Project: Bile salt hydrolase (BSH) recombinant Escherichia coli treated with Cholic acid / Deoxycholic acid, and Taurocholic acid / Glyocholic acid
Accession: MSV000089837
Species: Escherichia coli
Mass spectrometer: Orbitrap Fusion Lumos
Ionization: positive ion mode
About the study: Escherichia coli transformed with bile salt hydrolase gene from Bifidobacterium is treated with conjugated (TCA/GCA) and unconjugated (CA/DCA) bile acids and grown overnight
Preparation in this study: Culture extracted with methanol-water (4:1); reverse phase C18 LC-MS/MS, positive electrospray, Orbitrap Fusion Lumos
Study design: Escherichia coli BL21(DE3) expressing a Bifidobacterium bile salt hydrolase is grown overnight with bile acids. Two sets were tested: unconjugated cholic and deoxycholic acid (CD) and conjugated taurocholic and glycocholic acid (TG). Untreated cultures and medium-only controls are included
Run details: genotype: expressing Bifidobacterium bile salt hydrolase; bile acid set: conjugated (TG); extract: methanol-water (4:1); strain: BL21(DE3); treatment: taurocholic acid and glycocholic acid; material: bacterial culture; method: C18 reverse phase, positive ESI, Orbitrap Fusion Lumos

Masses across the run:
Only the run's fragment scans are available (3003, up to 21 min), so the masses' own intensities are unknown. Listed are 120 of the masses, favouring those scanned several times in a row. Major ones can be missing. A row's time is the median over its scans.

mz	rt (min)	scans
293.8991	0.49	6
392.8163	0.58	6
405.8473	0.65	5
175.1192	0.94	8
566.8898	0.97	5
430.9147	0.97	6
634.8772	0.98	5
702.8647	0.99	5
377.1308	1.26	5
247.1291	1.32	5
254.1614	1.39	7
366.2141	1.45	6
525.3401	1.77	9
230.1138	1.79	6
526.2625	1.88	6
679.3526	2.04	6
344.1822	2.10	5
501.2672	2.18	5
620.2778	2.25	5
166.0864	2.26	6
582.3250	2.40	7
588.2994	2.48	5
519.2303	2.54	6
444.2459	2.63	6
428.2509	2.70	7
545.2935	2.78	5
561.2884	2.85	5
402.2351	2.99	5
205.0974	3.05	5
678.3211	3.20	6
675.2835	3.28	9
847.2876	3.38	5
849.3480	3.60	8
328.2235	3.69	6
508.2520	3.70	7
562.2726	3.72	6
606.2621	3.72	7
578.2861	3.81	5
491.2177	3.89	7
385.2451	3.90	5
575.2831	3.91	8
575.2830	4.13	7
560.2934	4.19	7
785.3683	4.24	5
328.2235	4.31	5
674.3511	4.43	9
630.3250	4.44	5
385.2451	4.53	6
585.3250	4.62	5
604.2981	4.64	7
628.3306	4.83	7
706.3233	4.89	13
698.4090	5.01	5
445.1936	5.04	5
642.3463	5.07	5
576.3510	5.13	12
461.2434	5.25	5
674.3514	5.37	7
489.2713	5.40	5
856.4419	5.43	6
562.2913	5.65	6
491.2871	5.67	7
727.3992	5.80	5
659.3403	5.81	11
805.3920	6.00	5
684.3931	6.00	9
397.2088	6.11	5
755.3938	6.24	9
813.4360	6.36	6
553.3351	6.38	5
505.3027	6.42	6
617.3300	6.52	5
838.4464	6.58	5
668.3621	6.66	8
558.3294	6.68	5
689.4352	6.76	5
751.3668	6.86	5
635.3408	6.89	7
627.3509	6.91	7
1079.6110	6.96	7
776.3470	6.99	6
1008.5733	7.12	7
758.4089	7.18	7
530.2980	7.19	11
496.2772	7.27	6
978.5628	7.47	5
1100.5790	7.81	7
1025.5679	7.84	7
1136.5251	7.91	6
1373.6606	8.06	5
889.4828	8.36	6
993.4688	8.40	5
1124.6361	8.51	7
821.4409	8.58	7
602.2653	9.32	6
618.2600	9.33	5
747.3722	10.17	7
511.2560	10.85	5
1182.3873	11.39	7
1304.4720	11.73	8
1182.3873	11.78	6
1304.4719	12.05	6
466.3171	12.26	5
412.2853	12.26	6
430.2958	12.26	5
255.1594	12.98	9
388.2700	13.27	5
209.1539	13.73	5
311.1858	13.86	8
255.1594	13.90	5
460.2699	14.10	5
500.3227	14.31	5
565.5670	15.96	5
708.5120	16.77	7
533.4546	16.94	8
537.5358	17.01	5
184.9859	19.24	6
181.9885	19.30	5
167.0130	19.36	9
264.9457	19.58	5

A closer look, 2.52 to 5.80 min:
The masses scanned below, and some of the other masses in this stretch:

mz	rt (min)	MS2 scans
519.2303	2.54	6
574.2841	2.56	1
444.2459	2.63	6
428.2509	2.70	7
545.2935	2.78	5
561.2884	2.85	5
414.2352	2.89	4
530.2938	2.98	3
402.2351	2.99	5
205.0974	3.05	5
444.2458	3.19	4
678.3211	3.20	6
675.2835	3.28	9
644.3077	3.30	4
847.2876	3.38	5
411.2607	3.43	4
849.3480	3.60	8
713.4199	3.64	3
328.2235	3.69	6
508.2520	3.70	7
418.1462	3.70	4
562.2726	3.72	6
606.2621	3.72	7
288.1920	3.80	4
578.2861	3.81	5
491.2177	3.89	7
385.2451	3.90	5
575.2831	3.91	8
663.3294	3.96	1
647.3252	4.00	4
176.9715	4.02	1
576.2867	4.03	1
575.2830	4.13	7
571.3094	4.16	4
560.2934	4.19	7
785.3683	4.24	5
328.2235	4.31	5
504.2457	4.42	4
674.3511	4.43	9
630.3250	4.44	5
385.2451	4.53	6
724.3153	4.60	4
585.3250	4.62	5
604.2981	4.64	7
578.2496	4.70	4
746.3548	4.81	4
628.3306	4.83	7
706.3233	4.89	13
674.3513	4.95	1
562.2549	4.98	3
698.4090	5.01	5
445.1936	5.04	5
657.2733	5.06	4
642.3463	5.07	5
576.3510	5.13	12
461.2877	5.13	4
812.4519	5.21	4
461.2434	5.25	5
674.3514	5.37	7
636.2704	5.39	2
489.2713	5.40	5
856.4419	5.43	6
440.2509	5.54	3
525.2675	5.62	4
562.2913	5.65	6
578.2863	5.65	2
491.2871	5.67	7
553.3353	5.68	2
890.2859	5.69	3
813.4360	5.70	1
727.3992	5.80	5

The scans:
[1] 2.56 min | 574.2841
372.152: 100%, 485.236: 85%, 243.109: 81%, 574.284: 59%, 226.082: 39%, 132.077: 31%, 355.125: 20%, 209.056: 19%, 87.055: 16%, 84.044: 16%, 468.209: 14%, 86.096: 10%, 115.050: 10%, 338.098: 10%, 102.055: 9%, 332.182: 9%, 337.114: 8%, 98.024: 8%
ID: C23H40N7O10+; most likely C23H39N7O10 as [M+H]+. No structure assigned. A better scan would help confirm this.
Peak assignments:
84.044 C4H6NO+
86.096 C5H12N+
87.055 C3H7N2O+
98.024 C4H4NO2+
102.055 C4H8NO2+
115.050 C4H7N2O2+
132.077 C4H10N3O2+
209.056 C9H9N2O4+
226.082 C9H12N3O4+
243.109 C9H15N4O4+
332.182 C14H26N3O6+
337.114 C14H17N4O6+
338.098 C14H16N3O7+
355.125 C14H19N4O7+
372.152 C14H22N5O7+
468.209 C20H30N5O8+ (C3H10N2O2 lost)
485.236 C20H33N6O8+ (C3H7NO2 lost)
574.284 precursor

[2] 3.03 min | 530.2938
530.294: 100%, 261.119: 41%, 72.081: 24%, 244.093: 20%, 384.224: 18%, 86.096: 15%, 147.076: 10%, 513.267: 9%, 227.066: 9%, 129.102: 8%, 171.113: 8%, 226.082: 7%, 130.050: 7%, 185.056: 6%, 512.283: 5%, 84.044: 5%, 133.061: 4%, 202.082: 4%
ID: [M+H]+ of C22H39N7O8; a weak lead is CCC(C)C(N)C(=O)NCC(=O)NC(C(=O)NC(CC(N)=O)C(=O)NC(CCC(N)=O)C(=O)O)C(C)C or something close to it. Likely class: Polypeptides.
Peak assignments:
72.081 C4H10N+
84.044 C4H6NO+
86.096 C5H12N+
129.102 C6H13N2O+
130.050 C5H8NO3+
133.061 C4H9N2O3+
147.076 C5H11N2O3+
171.113 C8H15N2O2+
185.056 C7H9N2O4+
202.082 C7H12N3O4+
226.082 C9H12N3O4+
227.066 C9H11N2O5+
244.093 C9H14N3O5+
261.119 C9H17N4O5+
384.224 C17H30N5O5+ (C5H10N2O3 lost)
512.283 C22H38N7O7+ (H2O lost)
513.267 C22H37N6O8+ (NH3 lost)
530.294 precursor
Ranked candidates for C22H39N7O8 [M+H]+:
CCC(C)C(N)C(=O)NCC(=O)NC(C(=O)NC(CC(N)=O)C(=O)NC(CCC(N)=O)C(=O)O)C(C)C, p=11%
CC(C)CC(N)C(=O)NCC(=O)NC(C(=O)NC(CC(N)=O)C(=O)NC(CCC(N)=O)C(=O)O)C(C)C (in silico), p=3%
not listed, p=86%

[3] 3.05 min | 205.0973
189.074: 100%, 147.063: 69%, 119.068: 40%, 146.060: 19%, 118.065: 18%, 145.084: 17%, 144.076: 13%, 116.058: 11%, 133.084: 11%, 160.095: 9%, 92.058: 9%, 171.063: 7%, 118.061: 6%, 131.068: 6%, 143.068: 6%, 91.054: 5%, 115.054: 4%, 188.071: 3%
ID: Ion formula C11H13N2O2+; adduct and structure open. Much of the strong signal is not assigned to this ion.

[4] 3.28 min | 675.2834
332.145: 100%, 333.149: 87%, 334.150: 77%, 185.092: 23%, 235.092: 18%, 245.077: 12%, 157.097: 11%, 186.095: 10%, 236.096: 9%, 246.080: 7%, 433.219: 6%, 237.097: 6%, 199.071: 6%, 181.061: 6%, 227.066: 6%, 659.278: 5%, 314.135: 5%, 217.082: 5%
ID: C27H43N6O14+; most likely C27H42N6O14 as [M+H]+. No structure assigned.
Peak assignments:
157.097 C7H13N2O2+
181.061 C8H9N2O3+
185.092 C8H13N2O3+
199.071 C8H11N2O4+
217.082 C8H13N2O5+
227.066 C9H11N2O5+
235.092 C8H15N2O6+
245.077 C9H13N2O6+
314.135 C13H20N3O6+
332.145 C13H22N3O7+
333.149 C22H21O3+

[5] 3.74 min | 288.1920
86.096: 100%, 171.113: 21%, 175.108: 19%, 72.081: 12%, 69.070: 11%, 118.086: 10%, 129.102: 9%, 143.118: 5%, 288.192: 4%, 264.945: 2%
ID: [M+H]+ of C13H25N3O4; a weak lead is Ile-Gly-Val, CCC(C)C(N)C(=O)NCC(=O)NC(C(=O)O)C(C)C or something close to it. Likely class: Polypeptides.
Peak assignments:
69.070 C5H9+
72.081 C4H10N+
86.096 C5H12N+
118.086 C5H12NO2+ (C8H14N2O2 lost)
129.102 C6H13N2O+ (C7H13NO3 lost)
143.118 C7H15N2O+ (C6H11NO3 lost)
171.113 C8H15N2O2+ (C5H11NO2 lost)
175.108 C7H15N2O3+ (C6H11NO lost)
288.192 precursor

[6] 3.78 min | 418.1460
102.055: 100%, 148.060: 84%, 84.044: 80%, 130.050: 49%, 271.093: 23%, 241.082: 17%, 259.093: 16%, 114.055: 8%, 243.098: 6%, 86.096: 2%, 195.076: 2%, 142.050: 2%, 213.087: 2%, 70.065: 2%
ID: C16H24N3O10+; most likely C16H23N3O10 as [M+H]+. No structure assigned.
Peak assignments:
84.044 C4H6NO+
102.055 C4H8NO2+
114.055 C5H8NO2+
130.050 C5H8NO3+
241.082 C10H13N2O5+ (C6H11NO5 lost)
243.098 C10H15N2O5+ (C6H9NO5 lost)
259.093 C10H15N2O6+ (C6H9NO4 lost)
271.093 C11H15N2O6+ (C5H9NO4 lost)

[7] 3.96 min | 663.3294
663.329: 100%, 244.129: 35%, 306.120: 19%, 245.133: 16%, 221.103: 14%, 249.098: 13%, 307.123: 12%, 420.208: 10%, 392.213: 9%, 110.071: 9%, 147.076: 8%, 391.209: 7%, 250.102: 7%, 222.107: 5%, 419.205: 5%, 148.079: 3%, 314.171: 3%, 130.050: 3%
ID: C29H44N9O9+; most likely C29H43N9O9 as [M+H]+. No structure assigned. Likely class: Polypeptides. What was isolated is the M+1 isotope of that ion.

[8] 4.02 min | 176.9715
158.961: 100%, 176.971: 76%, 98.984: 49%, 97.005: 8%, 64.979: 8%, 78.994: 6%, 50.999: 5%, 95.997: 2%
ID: [M+H]+ of CH6O6P2; a weak lead is Medronic acid, O=P(O)(O)CP(=O)(O)O or something close to it. Likely class: Organic phosphonic acids and derivatives.
Peak assignments:
97.005 CH6O3P+ (HPO3 lost)
158.961 CH5O5P2+ (H2O lost)
176.971 precursor
Ranked candidates for CH6O6P2 [M+H]+:
Medronic acid, O=P(O)(O)CP(=O)(O)O, p=48%
not listed, p=52%

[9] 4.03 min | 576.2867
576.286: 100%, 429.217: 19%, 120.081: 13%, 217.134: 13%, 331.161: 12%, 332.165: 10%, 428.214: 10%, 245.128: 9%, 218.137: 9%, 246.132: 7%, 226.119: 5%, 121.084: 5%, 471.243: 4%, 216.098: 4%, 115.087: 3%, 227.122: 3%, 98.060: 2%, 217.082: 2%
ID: Ion formula C27H39N6O8+; adduct and structure open. Likely class: Polypeptides. What was isolated is the M+1 isotope of that ion.

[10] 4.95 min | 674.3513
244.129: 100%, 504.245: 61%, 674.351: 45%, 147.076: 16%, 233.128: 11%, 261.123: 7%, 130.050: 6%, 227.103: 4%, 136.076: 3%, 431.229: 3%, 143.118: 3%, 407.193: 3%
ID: [M+H]+ of C32H47N7O9; a weak lead is CC(N)C(=O)NC(C(=O)N1CCCC1C(=O)NC(Cc1ccc(O)cc1)C(=O)N1CCCC1C(=O)NC(CCC(N)=O)C(=O)O)C(C)C or something close to it.
Peak assignments:
130.050 C5H8NO3+
147.076 C5H11N2O3+
227.103 C10H15N2O4+
233.128 C13H17N2O2+
244.129 C10H18N3O4+
261.123 C14H17N2O3+
504.245 C24H34N5O7+ (C8H14N2O2 lost)
674.351 precursor

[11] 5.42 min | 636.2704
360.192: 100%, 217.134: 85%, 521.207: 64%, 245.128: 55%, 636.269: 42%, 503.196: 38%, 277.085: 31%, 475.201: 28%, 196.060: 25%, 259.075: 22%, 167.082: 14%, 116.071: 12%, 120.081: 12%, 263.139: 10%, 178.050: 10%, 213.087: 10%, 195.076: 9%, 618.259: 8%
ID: C29H42N5O9S+; most likely C29H41N5O9S as [M+H]+. No structure assigned. Likely class: Polypeptides.
Peak assignments:
116.071 C5H10NO2+
120.081 C8H10N+
167.082 C8H11N2O2+
178.050 C9H8NO3+
195.076 C9H11N2O3+
196.060 C9H10NO4+
213.087 C9H13N2O4+
217.134 C13H17N2O+
245.128 C14H17N2O2+
263.139 C14H19N2O3+
475.201 C23H31N4O5S+ (C6H11NO4 lost)
503.196 C24H31N4O6S+ (C5H11NO3 lost)
521.207 C24H33N4O7S+ (C5H9NO2 lost)
618.259 C29H40N5O8S+ (H2O lost)
636.269 precursor
Ranked candidates for C29H41N5O9S [M+H]+:
CS(=O)CCC(NC(=O)C(N)CCC(=O)O)C(=O)N1CCCC1C(=O)NC(Cc1ccccc1)C(=O)N1CCCC1C(=O)O (in silico), p=22%
not listed, p=78%

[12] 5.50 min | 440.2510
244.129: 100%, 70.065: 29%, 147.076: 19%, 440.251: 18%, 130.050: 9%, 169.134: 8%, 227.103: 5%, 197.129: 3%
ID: C20H34N5O6+; most likely C20H33N5O6 as [M+H]+. No structure assigned. Likely class: Polypeptides.
Peak assignments:
70.065 C4H8N+
130.050 C5H8NO3+
147.076 C5H11N2O3+
169.134 C9H17N2O+
227.103 C10H15N2O4+
244.129 C10H18N3O4+ (C10H16N2O2 lost)
440.251 precursor
Ranked candidates for C20H33N5O6 [M+H]+:
CC(C)C(NC(=O)C1CCCN1)C(=O)N1CCCC1C(=O)NC(CCC(N)=O)C(=O)O (in silico), p=22%
not listed, p=78%

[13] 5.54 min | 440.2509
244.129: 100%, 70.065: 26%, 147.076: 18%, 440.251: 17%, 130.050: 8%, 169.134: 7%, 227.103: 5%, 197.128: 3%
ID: C20H34N5O6+; most likely C20H33N5O6 as [M+H]+. No structure assigned. Likely class: Polypeptides.
Peak assignments:
70.065 C4H8N+
130.050 C5H8NO3+
147.076 C5H11N2O3+
169.134 C9H17N2O+
227.103 C10H15N2O4+
244.129 C10H18N3O4+ (C10H16N2O2 lost)
440.251 precursor
Ranked candidates for C20H33N5O6 [M+H]+:
CC(C)C(NC(=O)C1CCCN1)C(=O)N1CCCC1C(=O)NC(CCC(N)=O)C(=O)O (in silico), p=22%
not listed, p=78%

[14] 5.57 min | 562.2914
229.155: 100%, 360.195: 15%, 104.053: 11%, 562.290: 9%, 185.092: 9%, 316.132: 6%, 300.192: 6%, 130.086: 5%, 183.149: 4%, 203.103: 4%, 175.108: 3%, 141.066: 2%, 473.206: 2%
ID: C24H44N5O8S+; most likely C24H43N5O8S as [M+H]+. No structure assigned.
Peak assignments:
104.053 C4H10NS+
130.086 C6H12NO2+
183.149 C10H19N2O+
185.092 C8H13N2O3+
229.155 C11H21N2O3+
300.192 C14H26N3O4+
316.132 C13H22N3O4S+
360.195 C16H30N3O4S+
562.290 precursor
Ranked candidates for C24H43N5O8S [M+H]+:
CSCCC(NC(=O)C(NC(=O)C(N)C(C)O)C(C)O)C(=O)N1CCCC1C(=O)NC(CC(C)C)C(=O)O (in silico), p=7%
CCC(C)C(NC(=O)C1CCCN1C(=O)C(CCSC)NC(=O)C(NC(=O)C(N)C(C)O)C(C)O)C(=O)O (in silico), p=5%
not listed, p=88%

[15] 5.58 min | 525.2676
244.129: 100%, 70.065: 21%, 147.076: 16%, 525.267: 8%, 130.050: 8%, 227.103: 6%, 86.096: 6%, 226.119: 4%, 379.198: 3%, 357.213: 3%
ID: C23H37N6O8+; most likely C23H36N6O8 as [M+H]+. No structure assigned. Likely class: Polypeptides.
Peak assignments:
70.065 C4H8N+
86.096 C5H12N+
130.050 C5H8NO3+
147.076 C5H11N2O3+
227.103 C10H15N2O4+
244.129 C10H18N3O4+
525.267 precursor
Ranked candidates for C23H36N6O8 [M+H]+:
CC(C)CC(NC(=O)CNC(=O)C1CCC(=O)N1)C(=O)N1CCCC1C(=O)NC(CCC(N)=O)C(=O)O (in silico), p=9%
CCC(C)C(NC(=O)CNC(=O)C1CCC(=O)N1)C(=O)N1CCCC1C(=O)NC(CCC(N)=O)C(=O)O (in silico), p=4%
not listed, p=87%

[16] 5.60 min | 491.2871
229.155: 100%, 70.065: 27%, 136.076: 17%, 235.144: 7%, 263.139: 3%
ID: Ion formula C25H39N4O6+; adduct and structure open.
Peak assignments:
70.065 C4H8N+
136.076 C8H10NO+
229.155 C11H21N2O3+
235.144 C13H19N2O2+

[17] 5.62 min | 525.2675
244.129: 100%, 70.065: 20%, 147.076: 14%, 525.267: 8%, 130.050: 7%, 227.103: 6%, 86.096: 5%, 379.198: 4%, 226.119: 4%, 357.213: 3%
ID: C23H37N6O8+; most likely C23H36N6O8 as [M+H]+. No structure assigned. Likely class: Polypeptides.
Peak assignments:
70.065 C4H8N+
86.096 C5H12N+
130.050 C5H8NO3+
147.076 C5H11N2O3+
227.103 C10H15N2O4+
244.129 C10H18N3O4+
525.267 precursor
Ranked candidates for C23H36N6O8 [M+H]+:
CC(C)CC(NC(=O)CNC(=O)C1CCC(=O)N1)C(=O)N1CCCC1C(=O)NC(CCC(N)=O)C(=O)O (in silico), p=9%
CCC(C)C(NC(=O)CNC(=O)C1CCC(=O)N1)C(=O)N1CCCC1C(=O)NC(CCC(N)=O)C(=O)O (in silico), p=4%
not listed, p=87%

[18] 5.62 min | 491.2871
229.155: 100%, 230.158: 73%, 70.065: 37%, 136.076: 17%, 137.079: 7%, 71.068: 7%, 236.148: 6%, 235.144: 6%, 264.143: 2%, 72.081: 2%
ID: Ion formula C25H39N4O6+; adduct and structure open. Likely class: Carboxylic acids and derivatives.
Peak assignments:
70.065 C4H8N+
136.076 C8H10NO+
229.155 C11H21N2O3+
235.144 C13H19N2O2+

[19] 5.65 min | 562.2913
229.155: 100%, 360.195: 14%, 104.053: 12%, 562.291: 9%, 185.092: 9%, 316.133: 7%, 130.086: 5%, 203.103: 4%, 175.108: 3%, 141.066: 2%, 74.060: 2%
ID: C24H44N5O8S+; most likely C24H43N5O8S as [M+H]+. No structure assigned.
Peak assignments:
104.053 C4H10NS+
130.086 C6H12NO2+
185.092 C8H13N2O3+
203.103 C8H15N2O4+
229.155 C11H21N2O3+
316.133 C13H22N3O4S+
360.195 C16H30N3O4S+
562.291 precursor

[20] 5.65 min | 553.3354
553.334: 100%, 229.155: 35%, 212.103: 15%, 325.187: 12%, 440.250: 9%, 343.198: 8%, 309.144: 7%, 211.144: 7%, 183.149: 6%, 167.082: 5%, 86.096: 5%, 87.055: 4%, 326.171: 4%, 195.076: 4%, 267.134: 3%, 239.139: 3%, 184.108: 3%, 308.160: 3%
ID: C26H45N6O7+; most likely C26H44N6O7 as [M+H]+. No structure assigned.
Peak assignments:
86.096 C5H12N+
87.055 C3H7N2O+
167.082 C8H11N2O2+
183.149 C10H19N2O+
184.108 C8H14N3O2+
195.076 C9H11N2O3+
211.144 C11H19N2O2+
212.103 C9H14N3O3+
229.155 C11H21N2O3+
239.139 C12H19N2O3+
267.134 C13H19N2O4+
308.160 C15H22N3O4+
309.144 C15H21N2O5+
325.187 C15H25N4O4+
326.171 C15H24N3O5+
343.198 C15H27N4O5+
440.250 C20H34N5O6+ (C6H11NO lost)
553.334 precursor

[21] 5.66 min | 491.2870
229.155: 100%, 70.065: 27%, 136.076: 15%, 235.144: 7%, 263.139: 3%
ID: Ion formula C25H39N4O6+; adduct and structure open.
Peak assignments:
70.065 C4H8N+
136.076 C8H10NO+
229.155 C11H21N2O3+
235.144 C13H19N2O2+

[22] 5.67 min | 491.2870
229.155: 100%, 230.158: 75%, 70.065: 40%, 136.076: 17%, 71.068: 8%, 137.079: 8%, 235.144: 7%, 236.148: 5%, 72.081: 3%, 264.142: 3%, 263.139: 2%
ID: Ion formula C25H39N4O6+; adduct and structure open. Likely class: Carboxylic acids and derivatives.
Peak assignments:
70.065 C4H8N+
136.076 C8H10NO+
229.155 C11H21N2O3+
235.144 C13H19N2O2+

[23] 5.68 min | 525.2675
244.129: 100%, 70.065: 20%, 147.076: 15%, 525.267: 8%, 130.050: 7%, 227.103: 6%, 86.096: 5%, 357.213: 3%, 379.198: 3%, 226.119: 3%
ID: C23H37N6O8+; most likely C23H36N6O8 as [M+H]+. No structure assigned. Likely class: Polypeptides.
Peak assignments:
70.065 C4H8N+
86.096 C5H12N+
130.050 C5H8NO3+
147.076 C5H11N2O3+
227.103 C10H15N2O4+
244.129 C10H18N3O4+
525.267 precursor
Ranked candidates for C23H36N6O8 [M+H]+:
CC(C)CC(NC(=O)CNC(=O)C1CCC(=O)N1)C(=O)N1CCCC1C(=O)NC(CCC(N)=O)C(=O)O (in silico), p=9%
CCC(C)C(NC(=O)CNC(=O)C1CCC(=O)N1)C(=O)N1CCCC1C(=O)NC(CCC(N)=O)C(=O)O (in silico), p=4%
not listed, p=87%

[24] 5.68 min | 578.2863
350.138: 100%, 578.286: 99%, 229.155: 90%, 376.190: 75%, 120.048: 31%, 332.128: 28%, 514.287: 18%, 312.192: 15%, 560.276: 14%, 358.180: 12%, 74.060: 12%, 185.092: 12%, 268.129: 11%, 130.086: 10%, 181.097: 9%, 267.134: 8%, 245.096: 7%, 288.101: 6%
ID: C24H44N5O9S+; most likely C24H43N5O9S as [M+H]+. No structure assigned. Likely class: Polypeptides.
Peak assignments:
74.060 C3H8NO+
120.048 C4H10NOS+
130.086 C6H12NO2+
181.097 C9H13N2O2+
185.092 C8H13N2O3+
229.155 C11H21N2O3+
267.134 C13H19N2O4+
268.129 C12H18N3O4+
312.192 C15H26N3O4+
332.128 C13H22N3O5S+
350.138 C13H24N3O6S+
358.180 C16H28N3O4S+
376.190 C16H30N3O5S+
514.287 C23H40N5O8+ (CH4OS lost)
560.276 C24H42N5O8S+ (H2O lost)
578.286 precursor

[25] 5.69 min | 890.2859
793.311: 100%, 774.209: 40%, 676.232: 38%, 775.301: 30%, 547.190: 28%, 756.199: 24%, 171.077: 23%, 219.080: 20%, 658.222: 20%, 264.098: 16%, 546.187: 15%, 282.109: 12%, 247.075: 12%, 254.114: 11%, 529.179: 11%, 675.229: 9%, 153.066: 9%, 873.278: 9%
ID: Fragments with one fitting formula: 171.077 C7H11N2O3+, 153.066 C7H9N2O2+.

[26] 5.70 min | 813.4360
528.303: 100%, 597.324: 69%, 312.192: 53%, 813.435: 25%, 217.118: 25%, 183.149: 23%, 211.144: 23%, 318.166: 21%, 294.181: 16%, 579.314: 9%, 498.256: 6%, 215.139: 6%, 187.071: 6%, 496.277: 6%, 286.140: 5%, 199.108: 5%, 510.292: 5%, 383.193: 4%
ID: C36H61N8O13+; most likely C36H60N8O13 as [M+H]+. No structure assigned. Likely class: Polypeptides.
Peak assignments:
183.149 C10H19N2O+
187.071 C7H11N2O4+
199.108 C9H15N2O3+
211.144 C11H19N2O2+
215.139 C10H19N2O3+
217.118 C9H17N2O4+
286.140 C12H20N3O5+
294.181 C15H24N3O3+
312.192 C15H26N3O4+
318.166 C13H24N3O6+
496.277 C23H38N5O7+
498.256 C22H36N5O8+
510.292 C24H40N5O7+
528.303 C24H42N5O8+
813.435 precursor

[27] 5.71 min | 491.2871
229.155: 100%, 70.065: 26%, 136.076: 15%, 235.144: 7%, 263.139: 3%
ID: Ion formula C25H39N4O6+; adduct and structure open.
Peak assignments:
70.065 C4H8N+
136.076 C8H10NO+
229.155 C11H21N2O3+
235.144 C13H19N2O2+

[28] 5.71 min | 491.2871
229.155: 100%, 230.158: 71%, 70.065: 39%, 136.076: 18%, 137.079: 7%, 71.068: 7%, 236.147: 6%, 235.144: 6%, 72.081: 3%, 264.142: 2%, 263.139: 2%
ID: Ion formula C25H39N4O6+; adduct and structure open. Likely class: Carboxylic acids and derivatives.
Peak assignments:
70.065 C4H8N+
136.076 C8H10NO+
229.155 C11H21N2O3+
235.144 C13H19N2O2+

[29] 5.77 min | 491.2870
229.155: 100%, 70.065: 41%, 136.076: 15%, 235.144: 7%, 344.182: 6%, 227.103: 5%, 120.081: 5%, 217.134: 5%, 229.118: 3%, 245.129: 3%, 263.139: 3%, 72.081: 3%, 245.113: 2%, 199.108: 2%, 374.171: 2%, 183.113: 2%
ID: C25H39N4O6+; most likely C25H38N4O6 as [M+H]+. No structure assigned.
Peak assignments:
70.065 C4H8N+
120.081 C8H10N+
136.076 C8H10NO+
217.134 C13H17N2O+
227.103 C10H15N2O4+
229.155 C11H21N2O3+
235.144 C13H19N2O2+
344.182 C15H26N3O6+ (C10H13N lost)
Ranked candidates for C25H38N4O6 [M+H]+:
tyrosyl-l-valyl-l-prolyl-l-leucine, CC(C)CC(NC(=O)C1CCCN1C(=O)C(NC(=O)C(N)Cc1ccc(O)cc1)C(C)C)C(=O)O, p=18%
CCC(C)C(NC(=O)C1CCCN1C(=O)C(NC(=O)C(N)Cc1ccc(O)cc1)C(C)C)C(=O)O (in silico), p=3%
not listed, p=79%

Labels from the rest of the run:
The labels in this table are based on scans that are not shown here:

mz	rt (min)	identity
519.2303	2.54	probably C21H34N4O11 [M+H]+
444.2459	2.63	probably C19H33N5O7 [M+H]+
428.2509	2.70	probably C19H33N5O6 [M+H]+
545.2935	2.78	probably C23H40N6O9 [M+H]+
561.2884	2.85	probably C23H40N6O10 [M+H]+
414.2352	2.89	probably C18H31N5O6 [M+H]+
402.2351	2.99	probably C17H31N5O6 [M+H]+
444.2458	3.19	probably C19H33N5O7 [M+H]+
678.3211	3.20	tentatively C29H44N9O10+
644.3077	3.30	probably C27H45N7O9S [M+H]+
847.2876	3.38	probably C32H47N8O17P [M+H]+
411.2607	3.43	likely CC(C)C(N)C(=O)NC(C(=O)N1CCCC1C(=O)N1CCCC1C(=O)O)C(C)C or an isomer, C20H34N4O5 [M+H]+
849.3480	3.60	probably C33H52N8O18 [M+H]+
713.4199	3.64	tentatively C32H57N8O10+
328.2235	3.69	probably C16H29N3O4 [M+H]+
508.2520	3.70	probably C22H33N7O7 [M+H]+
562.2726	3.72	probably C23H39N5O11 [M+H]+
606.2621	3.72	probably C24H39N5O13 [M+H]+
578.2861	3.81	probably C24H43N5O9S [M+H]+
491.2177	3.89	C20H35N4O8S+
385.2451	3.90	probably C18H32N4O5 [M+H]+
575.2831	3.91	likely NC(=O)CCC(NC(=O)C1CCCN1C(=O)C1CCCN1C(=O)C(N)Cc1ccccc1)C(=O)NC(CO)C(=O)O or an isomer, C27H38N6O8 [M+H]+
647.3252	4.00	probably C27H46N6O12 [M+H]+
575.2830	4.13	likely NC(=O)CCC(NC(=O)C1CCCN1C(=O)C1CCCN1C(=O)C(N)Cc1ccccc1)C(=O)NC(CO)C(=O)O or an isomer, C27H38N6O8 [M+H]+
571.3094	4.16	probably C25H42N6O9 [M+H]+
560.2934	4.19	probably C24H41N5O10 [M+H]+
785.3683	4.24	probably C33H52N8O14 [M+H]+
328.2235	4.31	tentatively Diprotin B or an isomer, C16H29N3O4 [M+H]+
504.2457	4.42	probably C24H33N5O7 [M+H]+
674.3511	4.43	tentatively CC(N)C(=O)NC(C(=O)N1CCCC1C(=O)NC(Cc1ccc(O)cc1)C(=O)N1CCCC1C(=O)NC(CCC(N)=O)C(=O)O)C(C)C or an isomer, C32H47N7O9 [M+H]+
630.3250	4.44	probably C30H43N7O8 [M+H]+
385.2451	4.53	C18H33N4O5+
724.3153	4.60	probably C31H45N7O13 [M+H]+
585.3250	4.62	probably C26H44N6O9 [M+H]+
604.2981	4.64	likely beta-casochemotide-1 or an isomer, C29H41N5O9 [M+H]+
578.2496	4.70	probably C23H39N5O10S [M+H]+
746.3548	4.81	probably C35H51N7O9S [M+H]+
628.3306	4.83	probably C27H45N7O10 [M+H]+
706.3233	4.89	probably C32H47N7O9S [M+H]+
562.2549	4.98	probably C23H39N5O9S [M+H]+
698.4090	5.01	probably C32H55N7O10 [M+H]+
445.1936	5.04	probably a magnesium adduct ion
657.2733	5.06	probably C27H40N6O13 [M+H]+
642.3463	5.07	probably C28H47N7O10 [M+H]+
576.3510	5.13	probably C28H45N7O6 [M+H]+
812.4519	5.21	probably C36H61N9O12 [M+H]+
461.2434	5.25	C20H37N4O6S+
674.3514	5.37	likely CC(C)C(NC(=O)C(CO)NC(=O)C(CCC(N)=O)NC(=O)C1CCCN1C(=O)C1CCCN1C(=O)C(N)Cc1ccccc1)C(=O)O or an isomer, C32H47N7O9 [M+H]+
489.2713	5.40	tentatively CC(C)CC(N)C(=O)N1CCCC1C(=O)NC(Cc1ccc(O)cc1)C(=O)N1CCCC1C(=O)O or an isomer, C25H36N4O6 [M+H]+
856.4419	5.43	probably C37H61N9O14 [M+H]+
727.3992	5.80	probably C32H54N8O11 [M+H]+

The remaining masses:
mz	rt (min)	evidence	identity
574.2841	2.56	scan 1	probably C23H39N7O10 [M+H]+
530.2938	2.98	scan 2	tentatively CCC(C)C(N)C(=O)NCC(=O)NC(C(=O)NC(CC(N)=O)C(=O)NC(CCC(N)=O)C(=O)O)C(C)C or an isomer, C22H39N7O8 [M+H]+
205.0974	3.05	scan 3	probably C11H13N2O2+ (the spectrum may be mixed)
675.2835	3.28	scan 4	probably C27H42N6O14 [M+H]+
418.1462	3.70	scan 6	probably C16H23N3O10 [M+H]+
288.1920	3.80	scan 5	tentatively Ile-Gly-Val or an isomer, C13H25N3O4 [M+H]+
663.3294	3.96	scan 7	perhaps an isotope peak of C29H44N9O9+
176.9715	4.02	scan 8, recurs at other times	tentatively Medronic acid or an isomer, CH6O6P2 [M+H]+ (perhaps background, or a peak's tail)
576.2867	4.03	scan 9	perhaps an isotope peak of C27H39N6O8+
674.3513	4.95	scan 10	tentatively CC(N)C(=O)NC(C(=O)N1CCCC1C(=O)NC(Cc1ccc(O)cc1)C(=O)N1CCCC1C(=O)NC(CCC(N)=O)C(=O)O)C(C)C or an isomer, C32H47N7O9 [M+H]+
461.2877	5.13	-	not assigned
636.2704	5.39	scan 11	probably C29H41N5O9S [M+H]+
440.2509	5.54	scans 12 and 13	probably C20H33N5O6 [M+H]+
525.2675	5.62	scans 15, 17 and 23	probably C23H36N6O8 [M+H]+
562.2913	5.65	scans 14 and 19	probably C24H43N5O8S [M+H]+
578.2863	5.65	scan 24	probably C24H43N5O9S [M+H]+
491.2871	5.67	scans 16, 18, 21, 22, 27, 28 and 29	probably C25H38N4O6 [M+H]+
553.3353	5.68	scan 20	probably C26H44N6O7 [M+H]+
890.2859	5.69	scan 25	not assigned
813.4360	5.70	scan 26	probably C36H60N8O13 [M+H]+